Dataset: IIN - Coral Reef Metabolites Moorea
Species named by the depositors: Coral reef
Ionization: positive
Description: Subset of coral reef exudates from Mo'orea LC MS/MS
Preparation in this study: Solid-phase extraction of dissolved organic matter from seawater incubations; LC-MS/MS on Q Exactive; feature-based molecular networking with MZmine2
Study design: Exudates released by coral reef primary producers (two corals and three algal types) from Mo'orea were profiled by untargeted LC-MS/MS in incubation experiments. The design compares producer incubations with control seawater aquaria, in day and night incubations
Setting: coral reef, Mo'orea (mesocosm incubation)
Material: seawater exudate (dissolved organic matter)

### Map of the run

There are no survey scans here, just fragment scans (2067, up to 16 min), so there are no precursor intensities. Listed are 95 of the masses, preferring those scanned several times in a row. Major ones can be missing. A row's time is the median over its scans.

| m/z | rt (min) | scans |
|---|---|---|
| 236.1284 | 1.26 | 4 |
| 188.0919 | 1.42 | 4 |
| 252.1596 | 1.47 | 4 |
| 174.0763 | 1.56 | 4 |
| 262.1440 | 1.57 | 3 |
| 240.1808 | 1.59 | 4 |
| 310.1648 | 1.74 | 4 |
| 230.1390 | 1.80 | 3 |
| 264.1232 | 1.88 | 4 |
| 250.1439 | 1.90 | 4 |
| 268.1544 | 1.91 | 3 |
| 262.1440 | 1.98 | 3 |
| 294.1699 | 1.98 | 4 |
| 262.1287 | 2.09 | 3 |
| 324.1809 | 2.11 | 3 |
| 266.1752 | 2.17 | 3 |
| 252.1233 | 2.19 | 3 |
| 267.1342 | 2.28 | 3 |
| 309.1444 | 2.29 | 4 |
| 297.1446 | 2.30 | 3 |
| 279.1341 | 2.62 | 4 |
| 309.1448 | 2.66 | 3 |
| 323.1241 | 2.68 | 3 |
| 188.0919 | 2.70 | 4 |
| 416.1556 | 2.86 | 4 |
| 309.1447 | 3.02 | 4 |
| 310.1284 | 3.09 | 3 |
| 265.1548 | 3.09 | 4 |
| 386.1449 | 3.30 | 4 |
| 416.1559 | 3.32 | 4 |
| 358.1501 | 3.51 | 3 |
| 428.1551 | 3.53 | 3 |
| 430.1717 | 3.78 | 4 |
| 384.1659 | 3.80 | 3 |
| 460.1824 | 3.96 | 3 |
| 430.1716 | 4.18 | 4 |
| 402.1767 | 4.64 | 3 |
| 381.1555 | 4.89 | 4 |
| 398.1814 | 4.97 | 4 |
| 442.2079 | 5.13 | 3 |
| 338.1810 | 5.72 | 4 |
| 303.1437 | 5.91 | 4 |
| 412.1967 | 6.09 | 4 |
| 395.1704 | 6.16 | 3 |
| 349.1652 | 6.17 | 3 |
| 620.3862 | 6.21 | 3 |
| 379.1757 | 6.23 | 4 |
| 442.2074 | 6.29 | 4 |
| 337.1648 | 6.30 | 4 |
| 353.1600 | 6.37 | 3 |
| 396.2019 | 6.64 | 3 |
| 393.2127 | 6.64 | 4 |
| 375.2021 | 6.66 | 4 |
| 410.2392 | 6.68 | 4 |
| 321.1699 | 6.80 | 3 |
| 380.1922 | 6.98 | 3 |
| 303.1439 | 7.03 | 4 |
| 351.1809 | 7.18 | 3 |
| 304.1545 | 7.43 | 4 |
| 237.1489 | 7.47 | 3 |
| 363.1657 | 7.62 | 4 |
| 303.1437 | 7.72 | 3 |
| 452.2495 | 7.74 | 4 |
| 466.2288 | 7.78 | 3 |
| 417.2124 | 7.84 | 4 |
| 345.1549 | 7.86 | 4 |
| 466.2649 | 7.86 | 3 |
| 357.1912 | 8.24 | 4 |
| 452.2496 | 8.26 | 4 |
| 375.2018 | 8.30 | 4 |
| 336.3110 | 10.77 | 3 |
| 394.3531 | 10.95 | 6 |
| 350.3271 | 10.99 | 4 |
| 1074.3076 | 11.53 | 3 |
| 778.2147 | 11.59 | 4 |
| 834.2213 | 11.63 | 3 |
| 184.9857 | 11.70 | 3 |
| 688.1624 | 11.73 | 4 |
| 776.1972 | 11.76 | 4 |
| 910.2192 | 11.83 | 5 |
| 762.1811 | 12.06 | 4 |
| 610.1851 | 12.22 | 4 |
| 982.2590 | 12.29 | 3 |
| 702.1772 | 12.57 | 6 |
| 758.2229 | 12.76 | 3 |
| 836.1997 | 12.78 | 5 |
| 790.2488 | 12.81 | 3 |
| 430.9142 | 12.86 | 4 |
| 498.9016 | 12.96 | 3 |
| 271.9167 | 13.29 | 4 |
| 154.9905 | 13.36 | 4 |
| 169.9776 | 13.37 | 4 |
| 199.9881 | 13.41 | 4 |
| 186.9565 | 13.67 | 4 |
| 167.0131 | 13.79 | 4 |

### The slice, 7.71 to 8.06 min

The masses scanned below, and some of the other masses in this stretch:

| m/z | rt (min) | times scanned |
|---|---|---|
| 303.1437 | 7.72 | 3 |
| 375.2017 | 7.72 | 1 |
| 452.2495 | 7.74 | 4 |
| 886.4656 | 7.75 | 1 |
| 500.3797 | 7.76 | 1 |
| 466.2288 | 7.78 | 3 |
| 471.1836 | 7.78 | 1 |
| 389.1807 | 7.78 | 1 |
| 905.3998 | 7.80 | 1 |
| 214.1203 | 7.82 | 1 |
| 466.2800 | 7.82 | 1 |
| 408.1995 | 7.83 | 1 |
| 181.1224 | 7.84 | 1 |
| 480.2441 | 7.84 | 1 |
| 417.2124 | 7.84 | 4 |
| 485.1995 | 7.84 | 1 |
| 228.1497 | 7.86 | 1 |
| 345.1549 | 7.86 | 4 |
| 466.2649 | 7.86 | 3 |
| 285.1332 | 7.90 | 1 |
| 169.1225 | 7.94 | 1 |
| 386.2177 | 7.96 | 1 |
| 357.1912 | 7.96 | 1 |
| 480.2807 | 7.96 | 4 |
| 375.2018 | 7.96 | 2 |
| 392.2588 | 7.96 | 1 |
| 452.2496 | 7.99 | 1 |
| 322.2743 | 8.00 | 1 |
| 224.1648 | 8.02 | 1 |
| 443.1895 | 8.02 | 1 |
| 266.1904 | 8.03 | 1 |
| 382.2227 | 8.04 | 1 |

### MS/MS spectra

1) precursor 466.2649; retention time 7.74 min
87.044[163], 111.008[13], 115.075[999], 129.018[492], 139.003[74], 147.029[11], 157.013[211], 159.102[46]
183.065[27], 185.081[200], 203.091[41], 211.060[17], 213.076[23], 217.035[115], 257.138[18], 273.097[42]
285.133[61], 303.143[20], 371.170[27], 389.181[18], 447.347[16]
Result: C21H40NO10+; most likely C21H36O10 as [M+NH4]+. No structure assigned. (p = 0.88).
Annotated peaks:
  87.044: C4H7O2+
  115.075: C6H11O2+
  129.018: C5H5O4+
  157.013: C6H5O5+
  159.102: C8H15O3+
  185.081: C9H13O4+
  203.091: C9H15O5+
  217.035: C8H9O7+

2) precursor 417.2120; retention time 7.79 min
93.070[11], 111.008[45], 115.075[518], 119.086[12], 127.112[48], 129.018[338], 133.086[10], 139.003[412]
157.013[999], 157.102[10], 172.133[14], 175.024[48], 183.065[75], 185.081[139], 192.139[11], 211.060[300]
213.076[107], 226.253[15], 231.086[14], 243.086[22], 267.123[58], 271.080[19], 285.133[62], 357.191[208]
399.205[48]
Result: Composition C20H33O9+; not identified further. (p = 0.96).
Annotated peaks:
  111.008: C5H3O3+
  115.075: C6H11O2+
  127.112: C8H15O+
  129.018: C5H5O4+
  157.013: C6H5O5+
  175.024: C6H7O6+
  183.065: C9H11O4+
  185.081: C9H13O4+
  211.060: C10H11O5+
  213.076: C10H13O5+
  267.123: C14H19O5+ (loss of C6H14O4)
  285.133: C14H21O6+ (loss of C6H12O3)
  357.191: C18H29O7+ (loss of C2H4O2)

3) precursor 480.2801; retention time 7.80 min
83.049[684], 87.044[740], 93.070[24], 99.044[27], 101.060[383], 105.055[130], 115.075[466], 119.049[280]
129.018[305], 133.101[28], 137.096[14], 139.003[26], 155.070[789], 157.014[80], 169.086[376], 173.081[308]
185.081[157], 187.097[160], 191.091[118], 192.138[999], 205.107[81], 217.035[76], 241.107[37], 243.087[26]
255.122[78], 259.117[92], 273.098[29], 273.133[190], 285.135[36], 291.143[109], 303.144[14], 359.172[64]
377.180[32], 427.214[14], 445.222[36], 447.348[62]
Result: Best ion formula, uncertain: C22H42NO10+. This scan alone may not settle the call. (p = 0.85).
Annotated peaks:
  83.049: C5H7O+
  87.044: C4H7O2+
  101.060: C5H9O2+
  105.055: C4H9O3+
  115.075: C6H11O2+
  119.049: C8H7O+
  129.018: C5H5O4+
  155.070: C8H11O3+
  157.014: C6H5O5+
  169.086: C9H13O3+
  173.081: C8H13O4+
  185.081: C9H13O4+
  187.097: C9H15O4+
  191.091: C8H15O5+
  192.138: C12H18NO+
  205.107: C9H17O5+
  217.035: C8H9O7+
  255.122: C13H19O5+
  273.133: C13H21O6+

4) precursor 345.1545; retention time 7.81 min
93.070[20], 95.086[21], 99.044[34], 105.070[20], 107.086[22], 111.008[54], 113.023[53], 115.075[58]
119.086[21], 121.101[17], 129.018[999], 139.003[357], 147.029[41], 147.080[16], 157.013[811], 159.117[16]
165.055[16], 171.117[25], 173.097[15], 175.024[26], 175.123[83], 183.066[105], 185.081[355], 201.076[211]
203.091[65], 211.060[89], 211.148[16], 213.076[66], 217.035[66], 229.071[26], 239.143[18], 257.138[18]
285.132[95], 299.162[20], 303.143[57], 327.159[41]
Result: Composition C16H25O8+; not identified further. (p = 1.00).
Annotated peaks:
  111.008: C5H3O3+
  113.023: C5H5O3+
  115.075: C6H11O2+
  129.018: C5H5O4+
  147.029: C5H7O5+ (loss of C11H18O3)
  157.013: C6H5O5+ (loss of C10H20O3)
  183.066: C9H11O4+ (loss of C7H14O4)
  185.081: C9H13O4+ (loss of C7H12O4)
  201.076: C9H13O5+ (loss of C7H12O3)
  203.091: C9H15O5+ (loss of C7H10O3)
  211.060: C10H11O5+ (loss of C6H14O3)
  213.076: C10H13O5+ (loss of C6H12O3)
  217.035: C8H9O7+ (loss of C8H16O)

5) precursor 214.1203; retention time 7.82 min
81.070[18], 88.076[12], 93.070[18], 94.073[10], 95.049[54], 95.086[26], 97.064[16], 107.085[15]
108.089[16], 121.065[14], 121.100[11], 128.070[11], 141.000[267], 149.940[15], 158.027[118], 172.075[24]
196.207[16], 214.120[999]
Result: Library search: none. Formula: undetermined. Low-mass fragments fit 121.065 C8H9O+, 107.085 C8H11+, 95.086 C7H11+, 95.049 C6H7O+, 93.070 C7H9+, 81.070 C6H9+.

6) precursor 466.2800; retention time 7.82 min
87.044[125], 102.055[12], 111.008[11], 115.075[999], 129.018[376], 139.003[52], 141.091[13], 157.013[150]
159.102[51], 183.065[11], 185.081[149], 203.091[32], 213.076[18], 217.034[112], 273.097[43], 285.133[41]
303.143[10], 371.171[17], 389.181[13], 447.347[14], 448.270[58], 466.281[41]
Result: Best ion formula, uncertain: C25H40NO7+. This scan alone may not settle the call. (p = 0.81).
Annotated peaks:
  87.044: C4H7O2+
  115.075: C6H11O2+
  129.018: C5H5O4+
  157.013: C6H5O5+
  159.102: C8H15O3+
  185.081: C9H13O4+
  217.034: C8H9O7+
  273.097: C12H17O7+ (loss of C13H23N)
  285.133: C14H21O6+ (loss of C11H19NO)
  448.270: C25H38NO6+ (loss of H2O)
  466.281: precursor

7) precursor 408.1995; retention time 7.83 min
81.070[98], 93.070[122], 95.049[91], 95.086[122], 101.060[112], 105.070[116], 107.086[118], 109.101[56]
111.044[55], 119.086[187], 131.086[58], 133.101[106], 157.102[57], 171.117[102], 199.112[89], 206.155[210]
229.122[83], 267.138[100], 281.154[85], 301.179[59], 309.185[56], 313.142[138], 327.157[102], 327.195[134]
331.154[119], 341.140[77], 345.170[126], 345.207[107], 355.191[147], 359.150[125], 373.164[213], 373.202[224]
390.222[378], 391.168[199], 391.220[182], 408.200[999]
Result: C19H31NNaO7+; most likely C19H31NO7 as [M+Na]+. No structure assigned. This ion alone may not settle the call. (p = 0.84).
Annotated peaks:
  81.070: C6H9+
  93.070: C7H9+
  95.049: C6H7O+
  95.086: C7H11+
  101.060: C5H9O2+
  105.070: C8H9+
  107.086: C8H11+
  109.101: C8H13+
  111.044: C6H7O2+
  119.086: C9H11+
  131.086: C10H11+
  133.101: C10H13+
  157.102: C12H13+
  171.117: C13H15+
  199.112: C14H15O+
  206.155: C13H20NO+
  267.138: C18H19O2+
  331.154: C19H23O5+
  408.200: precursor

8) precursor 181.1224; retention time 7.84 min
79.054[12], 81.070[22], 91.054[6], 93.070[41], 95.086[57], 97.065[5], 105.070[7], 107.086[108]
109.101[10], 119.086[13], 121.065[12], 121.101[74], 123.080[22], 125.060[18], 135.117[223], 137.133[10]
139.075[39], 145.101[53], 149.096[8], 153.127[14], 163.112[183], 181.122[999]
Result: Neutral formula C11H16O2 ([M+H]+); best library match Dihydroactinidiolide, SMILES C1CCC2(C)OC(=O)C=C2C1(C)C.
Annotated peaks:
  79.054: C6H7+ (loss of C5H10O2)
  81.070: C6H9+ (loss of C5H8O2)
  91.054: C7H7+ (loss of C4H10O2)
  93.070: C7H9+ (loss of C4H8O2)
  95.086: C7H11+ (loss of C4H6O2)
  97.065: C6H9O+ (loss of C5H8O)
  105.070: C8H9+ (loss of C3H8O2)
  107.086: C8H11+ (loss of C3H6O2)
  109.101: C8H13+ (loss of C3H4O2)
  119.086: C9H11+ (loss of C2H6O2)
  121.065: C8H9O+ (loss of C3H8O)
  121.101: C9H13+ (loss of C2H4O2)
  123.080: C8H11O+ (loss of C3H6O)
  125.060: C7H9O2+ (loss of C4H8)
  135.117: C10H15+ (loss of CH2O2)
  137.133: C10H17+ (loss of CO2)
  139.075: C8H11O2+ (loss of C3H6)
  145.101: C11H13+ (loss of 2 H2O)
  153.127: C10H17O+ (loss of CO)
  163.112: C11H15O+ (loss of H2O)
  181.122: precursor

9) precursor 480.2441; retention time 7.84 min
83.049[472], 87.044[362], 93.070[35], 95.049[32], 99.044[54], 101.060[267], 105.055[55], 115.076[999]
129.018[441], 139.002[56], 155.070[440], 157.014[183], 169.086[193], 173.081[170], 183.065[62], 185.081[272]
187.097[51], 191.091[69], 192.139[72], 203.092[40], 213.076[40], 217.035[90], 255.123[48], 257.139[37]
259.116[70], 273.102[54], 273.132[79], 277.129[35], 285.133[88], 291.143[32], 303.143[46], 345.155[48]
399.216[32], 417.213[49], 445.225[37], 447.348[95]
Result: C21H38NO11+; most likely C21H34O11 as [M+NH4]+. No structure assigned. (p = 1.00).
Annotated peaks:
  83.049: C5H7O+
  87.044: C4H7O2+
  99.044: C5H7O2+
  101.060: C5H9O2+
  105.055: C4H9O3+
  115.076: C6H11O2+
  129.018: C5H5O4+
  155.070: C8H11O3+
  157.014: C6H5O5+
  169.086: C9H13O3+
  173.081: C8H13O4+
  183.065: C9H11O4+
  185.081: C9H13O4+
  187.097: C9H15O4+
  191.091: C8H15O5+
  192.139: C12H18NO+
  203.092: C9H15O5+
  213.076: C10H13O5+
  217.035: C8H9O7+
  255.123: C13H19O5+
  285.133: C14H21O6+ (loss of C7H17NO5)
  303.143: C14H23O7+ (loss of C7H15NO4)
  345.155: C16H25O8+ (loss of C5H13NO3)
  417.213: C20H33O9+ (loss of CH5NO2)

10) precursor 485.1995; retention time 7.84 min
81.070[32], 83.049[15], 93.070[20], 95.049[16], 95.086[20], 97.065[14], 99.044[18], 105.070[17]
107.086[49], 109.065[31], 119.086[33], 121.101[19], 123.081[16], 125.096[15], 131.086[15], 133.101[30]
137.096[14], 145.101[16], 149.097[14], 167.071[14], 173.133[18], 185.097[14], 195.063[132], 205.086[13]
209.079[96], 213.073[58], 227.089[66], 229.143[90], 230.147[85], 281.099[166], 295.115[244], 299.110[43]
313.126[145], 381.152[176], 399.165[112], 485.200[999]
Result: Appears at about the same time as scan 9, and the two masses fit one molecule, C21H34O11, as [M+NH4]+ there and [M+Na]+ here. So this ion is probably C21H34NaO11+.
Annotated peaks:
  81.070: C6H9+
  83.049: C5H7O+
  93.070: C7H9+
  95.049: C6H7O+
  95.086: C7H11+
  97.065: C6H9O+
  99.044: C5H7O2+
  105.070: C8H9+
  107.086: C8H11+
  109.065: C7H9O+
  119.086: C9H11+
  121.101: C9H13+
  123.081: C8H11O+
  125.096: C8H13O+
  131.086: C10H11+
  133.101: C10H13+
  137.096: C9H13O+
  145.101: C11H13+
  149.097: C10H13O+
  167.071: C9H11O3+
  173.133: C13H17+
  195.063: C8H12NaO4+
  205.086: C12H13O3+
  209.079: C9H14NaO4+
  213.073: C8H14NaO5+
  227.089: C9H16NaO5+
  229.143: C12H21O4+
  295.115: C13H20NaO6+ (loss of C8H14O5)
  299.110: C12H20NaO7+ (loss of C9H14O4)
  313.126: C13H22NaO7+ (loss of C8H12O4)
  381.152: C17H26NaO8+ (loss of C4H8O3)
  399.165: C19H27O9+
  485.200: precursor

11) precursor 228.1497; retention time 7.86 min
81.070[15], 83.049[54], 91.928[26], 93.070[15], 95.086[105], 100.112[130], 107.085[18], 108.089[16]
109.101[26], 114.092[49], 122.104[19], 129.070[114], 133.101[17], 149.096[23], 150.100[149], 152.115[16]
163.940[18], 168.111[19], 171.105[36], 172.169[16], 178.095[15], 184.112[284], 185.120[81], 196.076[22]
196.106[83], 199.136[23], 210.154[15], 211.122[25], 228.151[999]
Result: Best ion formula, uncertain: C14H18N3+. (p = 0.85).
Annotated peaks:
  81.070: C6H9+ (loss of C8H9N3)
  93.070: C7H9+ (loss of C7H9N3)
  95.086: C7H11+ (loss of C7H7N3)
  100.112: C6H14N+ (loss of C8H4N2)
  107.085: C8H11+ (loss of C6H7N3)
  109.101: C8H13+ (loss of C6H5N3)
  129.070: C10H9+ (loss of C4H9N3)
  133.101: C10H13+ (loss of C4H5N3)
  171.105: C12H13N+•
  184.112: C13H14N+ (loss of CH4N2)
  185.120: C13H15N+•
  228.151: precursor

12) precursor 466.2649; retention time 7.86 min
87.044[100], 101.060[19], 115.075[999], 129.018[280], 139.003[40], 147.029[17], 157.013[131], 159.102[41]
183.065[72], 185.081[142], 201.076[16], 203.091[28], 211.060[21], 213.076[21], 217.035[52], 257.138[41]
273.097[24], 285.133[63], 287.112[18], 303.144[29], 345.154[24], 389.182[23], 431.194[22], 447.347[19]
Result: C21H40NO10+; most likely C21H36O10 as [M+NH4]+. No structure assigned. (p = 0.88). Class: Carboxylic acids and derivatives.
Annotated peaks:
  87.044: C4H7O2+
  115.075: C6H11O2+
  129.018: C5H5O4+
  157.013: C6H5O5+
  159.102: C8H15O3+
  183.065: C9H11O4+
  185.081: C9H13O4+
  217.035: C8H9O7+
  257.138: C13H21O5+

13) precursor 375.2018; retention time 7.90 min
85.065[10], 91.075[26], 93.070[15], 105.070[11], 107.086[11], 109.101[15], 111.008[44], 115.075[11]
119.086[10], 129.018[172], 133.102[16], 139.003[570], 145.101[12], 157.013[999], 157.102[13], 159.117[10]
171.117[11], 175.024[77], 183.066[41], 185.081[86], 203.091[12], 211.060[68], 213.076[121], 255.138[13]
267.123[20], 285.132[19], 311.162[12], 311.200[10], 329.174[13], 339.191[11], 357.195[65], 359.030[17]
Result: C18H31O8+; most likely C18H30O8 as [M+H]+. No structure assigned. (p = 0.88). Class: Carboxylic acids and derivatives.
Annotated peaks:
  111.008: C5H3O3+
  129.018: C5H5O4+
  157.013: C6H5O5+
  175.024: C6H7O6+
  183.066: C9H11O4+ (loss of C9H20O4)
  185.081: C9H13O4+ (loss of C9H18O4)
  213.076: C10H13O5+ (loss of C8H18O3)

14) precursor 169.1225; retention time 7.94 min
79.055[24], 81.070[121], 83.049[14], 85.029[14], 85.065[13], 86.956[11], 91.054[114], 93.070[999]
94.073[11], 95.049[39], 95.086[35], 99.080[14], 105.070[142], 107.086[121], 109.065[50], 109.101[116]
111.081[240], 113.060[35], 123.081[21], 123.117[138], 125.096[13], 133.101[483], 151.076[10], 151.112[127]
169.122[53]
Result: Composition C10H17O2+; not identified further. (p = 1.00).
Annotated peaks:
  81.070: C6H9+ (loss of C4H8O2)
  91.054: C7H7+
  93.070: C7H9+ (loss of C3H8O2)
  105.070: C8H9+
  107.086: C8H11+ (loss of C2H6O2)
  109.065: C7H9O+ (loss of C3H8O)
  109.101: C8H13+ (loss of C2H4O2)
  111.081: C7H11O+ (loss of C3H6O)
  123.117: C9H15+ (loss of CH2O2)
  133.101: C10H13+ (loss of 2 H2O)
  151.112: C10H15O+ (loss of H2O)
  169.122: precursor

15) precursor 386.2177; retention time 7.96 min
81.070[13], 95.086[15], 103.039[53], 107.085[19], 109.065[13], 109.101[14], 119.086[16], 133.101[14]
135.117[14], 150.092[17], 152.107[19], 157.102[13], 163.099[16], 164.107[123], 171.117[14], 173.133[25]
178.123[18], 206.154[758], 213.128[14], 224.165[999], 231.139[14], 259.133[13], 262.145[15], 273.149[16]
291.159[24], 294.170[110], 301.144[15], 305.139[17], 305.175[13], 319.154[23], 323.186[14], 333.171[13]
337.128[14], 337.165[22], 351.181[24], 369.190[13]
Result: Composition C19H32NO7+; not identified further. (p = 1.00).
Annotated peaks:
  103.039: C4H7O3+
  164.107: C10H14NO+
  206.154: C13H20NO+ (loss of C6H12O6)
  224.165: C13H22NO2+ (loss of C6H10O5)
  294.170: C16H24NO4+ (loss of C3H8O3)

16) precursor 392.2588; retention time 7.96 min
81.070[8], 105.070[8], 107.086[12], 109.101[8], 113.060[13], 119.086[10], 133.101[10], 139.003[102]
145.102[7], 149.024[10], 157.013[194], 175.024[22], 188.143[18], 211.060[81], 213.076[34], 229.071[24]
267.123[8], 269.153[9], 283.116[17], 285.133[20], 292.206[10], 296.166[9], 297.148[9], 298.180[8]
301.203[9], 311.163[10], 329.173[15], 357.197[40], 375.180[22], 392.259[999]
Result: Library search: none. Formula: undetermined. Low-mass fragments fit 157.013 C6H5O5+, 119.086 C9H11+, 113.060 C6H9O2+, 107.086 C8H11+.

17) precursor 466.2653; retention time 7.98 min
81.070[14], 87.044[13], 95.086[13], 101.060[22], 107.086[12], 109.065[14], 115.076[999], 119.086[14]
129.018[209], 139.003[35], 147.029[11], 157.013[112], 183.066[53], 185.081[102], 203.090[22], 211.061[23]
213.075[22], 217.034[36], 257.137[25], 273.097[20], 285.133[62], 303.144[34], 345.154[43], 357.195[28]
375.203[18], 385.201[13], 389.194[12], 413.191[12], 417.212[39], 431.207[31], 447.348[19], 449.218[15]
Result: C21H40NO10+; most likely C21H36O10 as [M+NH4]+. No structure assigned. (p = 0.87). Class: Carboxylic acids and derivatives.
Annotated peaks:
  115.076: C6H11O2+
  129.018: C5H5O4+
  157.013: C6H5O5+
  183.066: C9H11O4+
  185.081: C9H13O4+

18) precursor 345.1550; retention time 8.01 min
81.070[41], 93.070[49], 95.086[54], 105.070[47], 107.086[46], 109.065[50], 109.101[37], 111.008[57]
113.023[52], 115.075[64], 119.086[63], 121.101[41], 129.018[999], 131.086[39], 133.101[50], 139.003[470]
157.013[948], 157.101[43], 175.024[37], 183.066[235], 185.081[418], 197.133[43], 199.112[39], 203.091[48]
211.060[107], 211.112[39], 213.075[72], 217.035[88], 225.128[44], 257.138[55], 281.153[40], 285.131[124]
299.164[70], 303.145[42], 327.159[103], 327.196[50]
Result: Composition C16H25O8+; not identified further. (p = 1.00).
Annotated peaks:
  81.070: C6H9+
  93.070: C7H9+
  95.086: C7H11+
  105.070: C8H9+
  107.086: C8H11+
  109.065: C7H9O+
  111.008: C5H3O3+
  113.023: C5H5O3+
  115.075: C6H11O2+
  119.086: C9H11+
  121.101: C9H13+
  129.018: C5H5O4+
  133.101: C10H13+
  157.013: C6H5O5+ (loss of C10H20O3)
  157.101: C12H13+
  183.066: C9H11O4+ (loss of C7H14O4)
  185.081: C9H13O4+ (loss of C7H12O4)
  197.133: C15H17+
  203.091: C9H15O5+ (loss of C7H10O3)
  211.060: C10H11O5+ (loss of C6H14O3)
  217.035: C8H9O7+ (loss of C8H16O)
  257.138: C13H21O5+ (loss of C3H4O3)
  303.145: C14H23O7+ (loss of C2H2O)

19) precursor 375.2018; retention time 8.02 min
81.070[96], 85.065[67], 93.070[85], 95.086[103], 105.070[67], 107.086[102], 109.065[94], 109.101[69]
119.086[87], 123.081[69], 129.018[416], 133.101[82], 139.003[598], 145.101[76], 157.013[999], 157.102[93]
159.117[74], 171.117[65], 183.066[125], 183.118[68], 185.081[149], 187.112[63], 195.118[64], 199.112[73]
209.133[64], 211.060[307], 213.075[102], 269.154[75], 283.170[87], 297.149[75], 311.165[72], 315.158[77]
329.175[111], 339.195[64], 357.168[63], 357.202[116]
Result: Best ion formula, uncertain: C18H31O8+. This ion alone may not settle the call. (p = 0.89).
Annotated peaks:
  81.070: C6H9+
  85.065: C5H9O+
  93.070: C7H9+
  95.086: C7H11+
  105.070: C8H9+
  107.086: C8H11+
  109.065: C7H9O+
  109.101: C8H13+
  119.086: C9H11+
  123.081: C8H11O+
  129.018: C5H5O4+
  133.101: C10H13+
  145.101: C11H13+
  157.013: C6H5O5+
  157.102: C12H13+
  159.117: C12H15+
  171.117: C13H15+
  183.066: C9H11O4+ (loss of C9H20O4)
  183.118: C14H15+
  185.081: C9H13O4+ (loss of C9H18O4)
  187.112: C13H15O+
  195.118: C15H15+
  199.112: C14H15O+
  209.133: C16H17+
  213.075: C10H13O5+ (loss of C8H18O3)

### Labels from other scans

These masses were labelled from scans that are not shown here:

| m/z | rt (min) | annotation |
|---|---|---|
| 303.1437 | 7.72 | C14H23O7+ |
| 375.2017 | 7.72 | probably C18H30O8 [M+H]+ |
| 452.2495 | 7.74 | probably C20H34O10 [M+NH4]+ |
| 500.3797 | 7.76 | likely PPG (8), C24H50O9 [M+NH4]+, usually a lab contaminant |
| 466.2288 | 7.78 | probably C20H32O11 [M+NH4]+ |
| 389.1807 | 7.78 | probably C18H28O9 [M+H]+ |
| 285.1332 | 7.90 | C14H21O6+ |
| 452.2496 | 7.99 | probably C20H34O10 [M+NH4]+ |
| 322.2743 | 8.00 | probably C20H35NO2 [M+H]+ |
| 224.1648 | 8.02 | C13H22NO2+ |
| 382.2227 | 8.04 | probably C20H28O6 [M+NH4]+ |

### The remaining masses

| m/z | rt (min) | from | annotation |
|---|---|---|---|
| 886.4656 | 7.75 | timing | probably [2M+NH4]+ of the molecule that gives 452.2495 (C20H34O10) |
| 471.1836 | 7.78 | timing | probably [M+Na]+ of the molecule that gives 466.2288 (C20H32O11) |
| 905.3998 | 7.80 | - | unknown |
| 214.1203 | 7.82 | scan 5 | unknown |
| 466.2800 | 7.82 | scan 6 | tentatively C25H40NO7+ |
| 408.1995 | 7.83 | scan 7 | probably C19H31NO7 [M+Na]+ |
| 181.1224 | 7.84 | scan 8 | putatively Dihydroactinidiolide, C11H16O2 [M+H]+ |
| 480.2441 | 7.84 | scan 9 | probably C21H34O11 [M+NH4]+ |
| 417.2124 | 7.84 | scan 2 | C20H33O9+ |
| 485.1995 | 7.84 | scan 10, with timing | probably [M+Na]+ of the molecule that gives 480.2441 (C21H34O11) |
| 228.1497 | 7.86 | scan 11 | tentatively C14H18N3+ |
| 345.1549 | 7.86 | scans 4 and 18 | C16H25O8+ |
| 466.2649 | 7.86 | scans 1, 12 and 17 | probably C21H36O10 [M+NH4]+ |
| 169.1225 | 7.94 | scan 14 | C10H17O2+ |
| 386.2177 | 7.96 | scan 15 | C19H32NO7+ |
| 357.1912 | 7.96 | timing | probably [M+H-H2O]+ of the molecule that gives 375.2018 (C18H30O8) |
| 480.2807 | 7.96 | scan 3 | tentatively C22H42NO10+ |
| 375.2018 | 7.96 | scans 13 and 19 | probably C18H30O8 [M+H]+ |
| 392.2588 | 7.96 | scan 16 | unknown |
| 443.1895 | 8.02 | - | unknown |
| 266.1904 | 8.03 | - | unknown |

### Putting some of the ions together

- At 7.74 min, 2 masses probably come from one molecule, C20H34O10: 452.2495 [M+NH4]+ and 886.4656 [2M+NH4]+.
- At 7.78 min, 2 masses probably come from one molecule, C20H32O11: 466.2288 [M+NH4]+ and 471.1836 [M+Na]+.
- At 7.84 min, 2 masses probably come from one molecule, C21H34O11: 480.2441 [M+NH4]+ and 485.1995 [M+Na]+.
- At 7.96 min, 2 masses probably come from one molecule, C18H30O8: 375.2018 [M+H]+ and 357.1912 [M+H-H2O]+.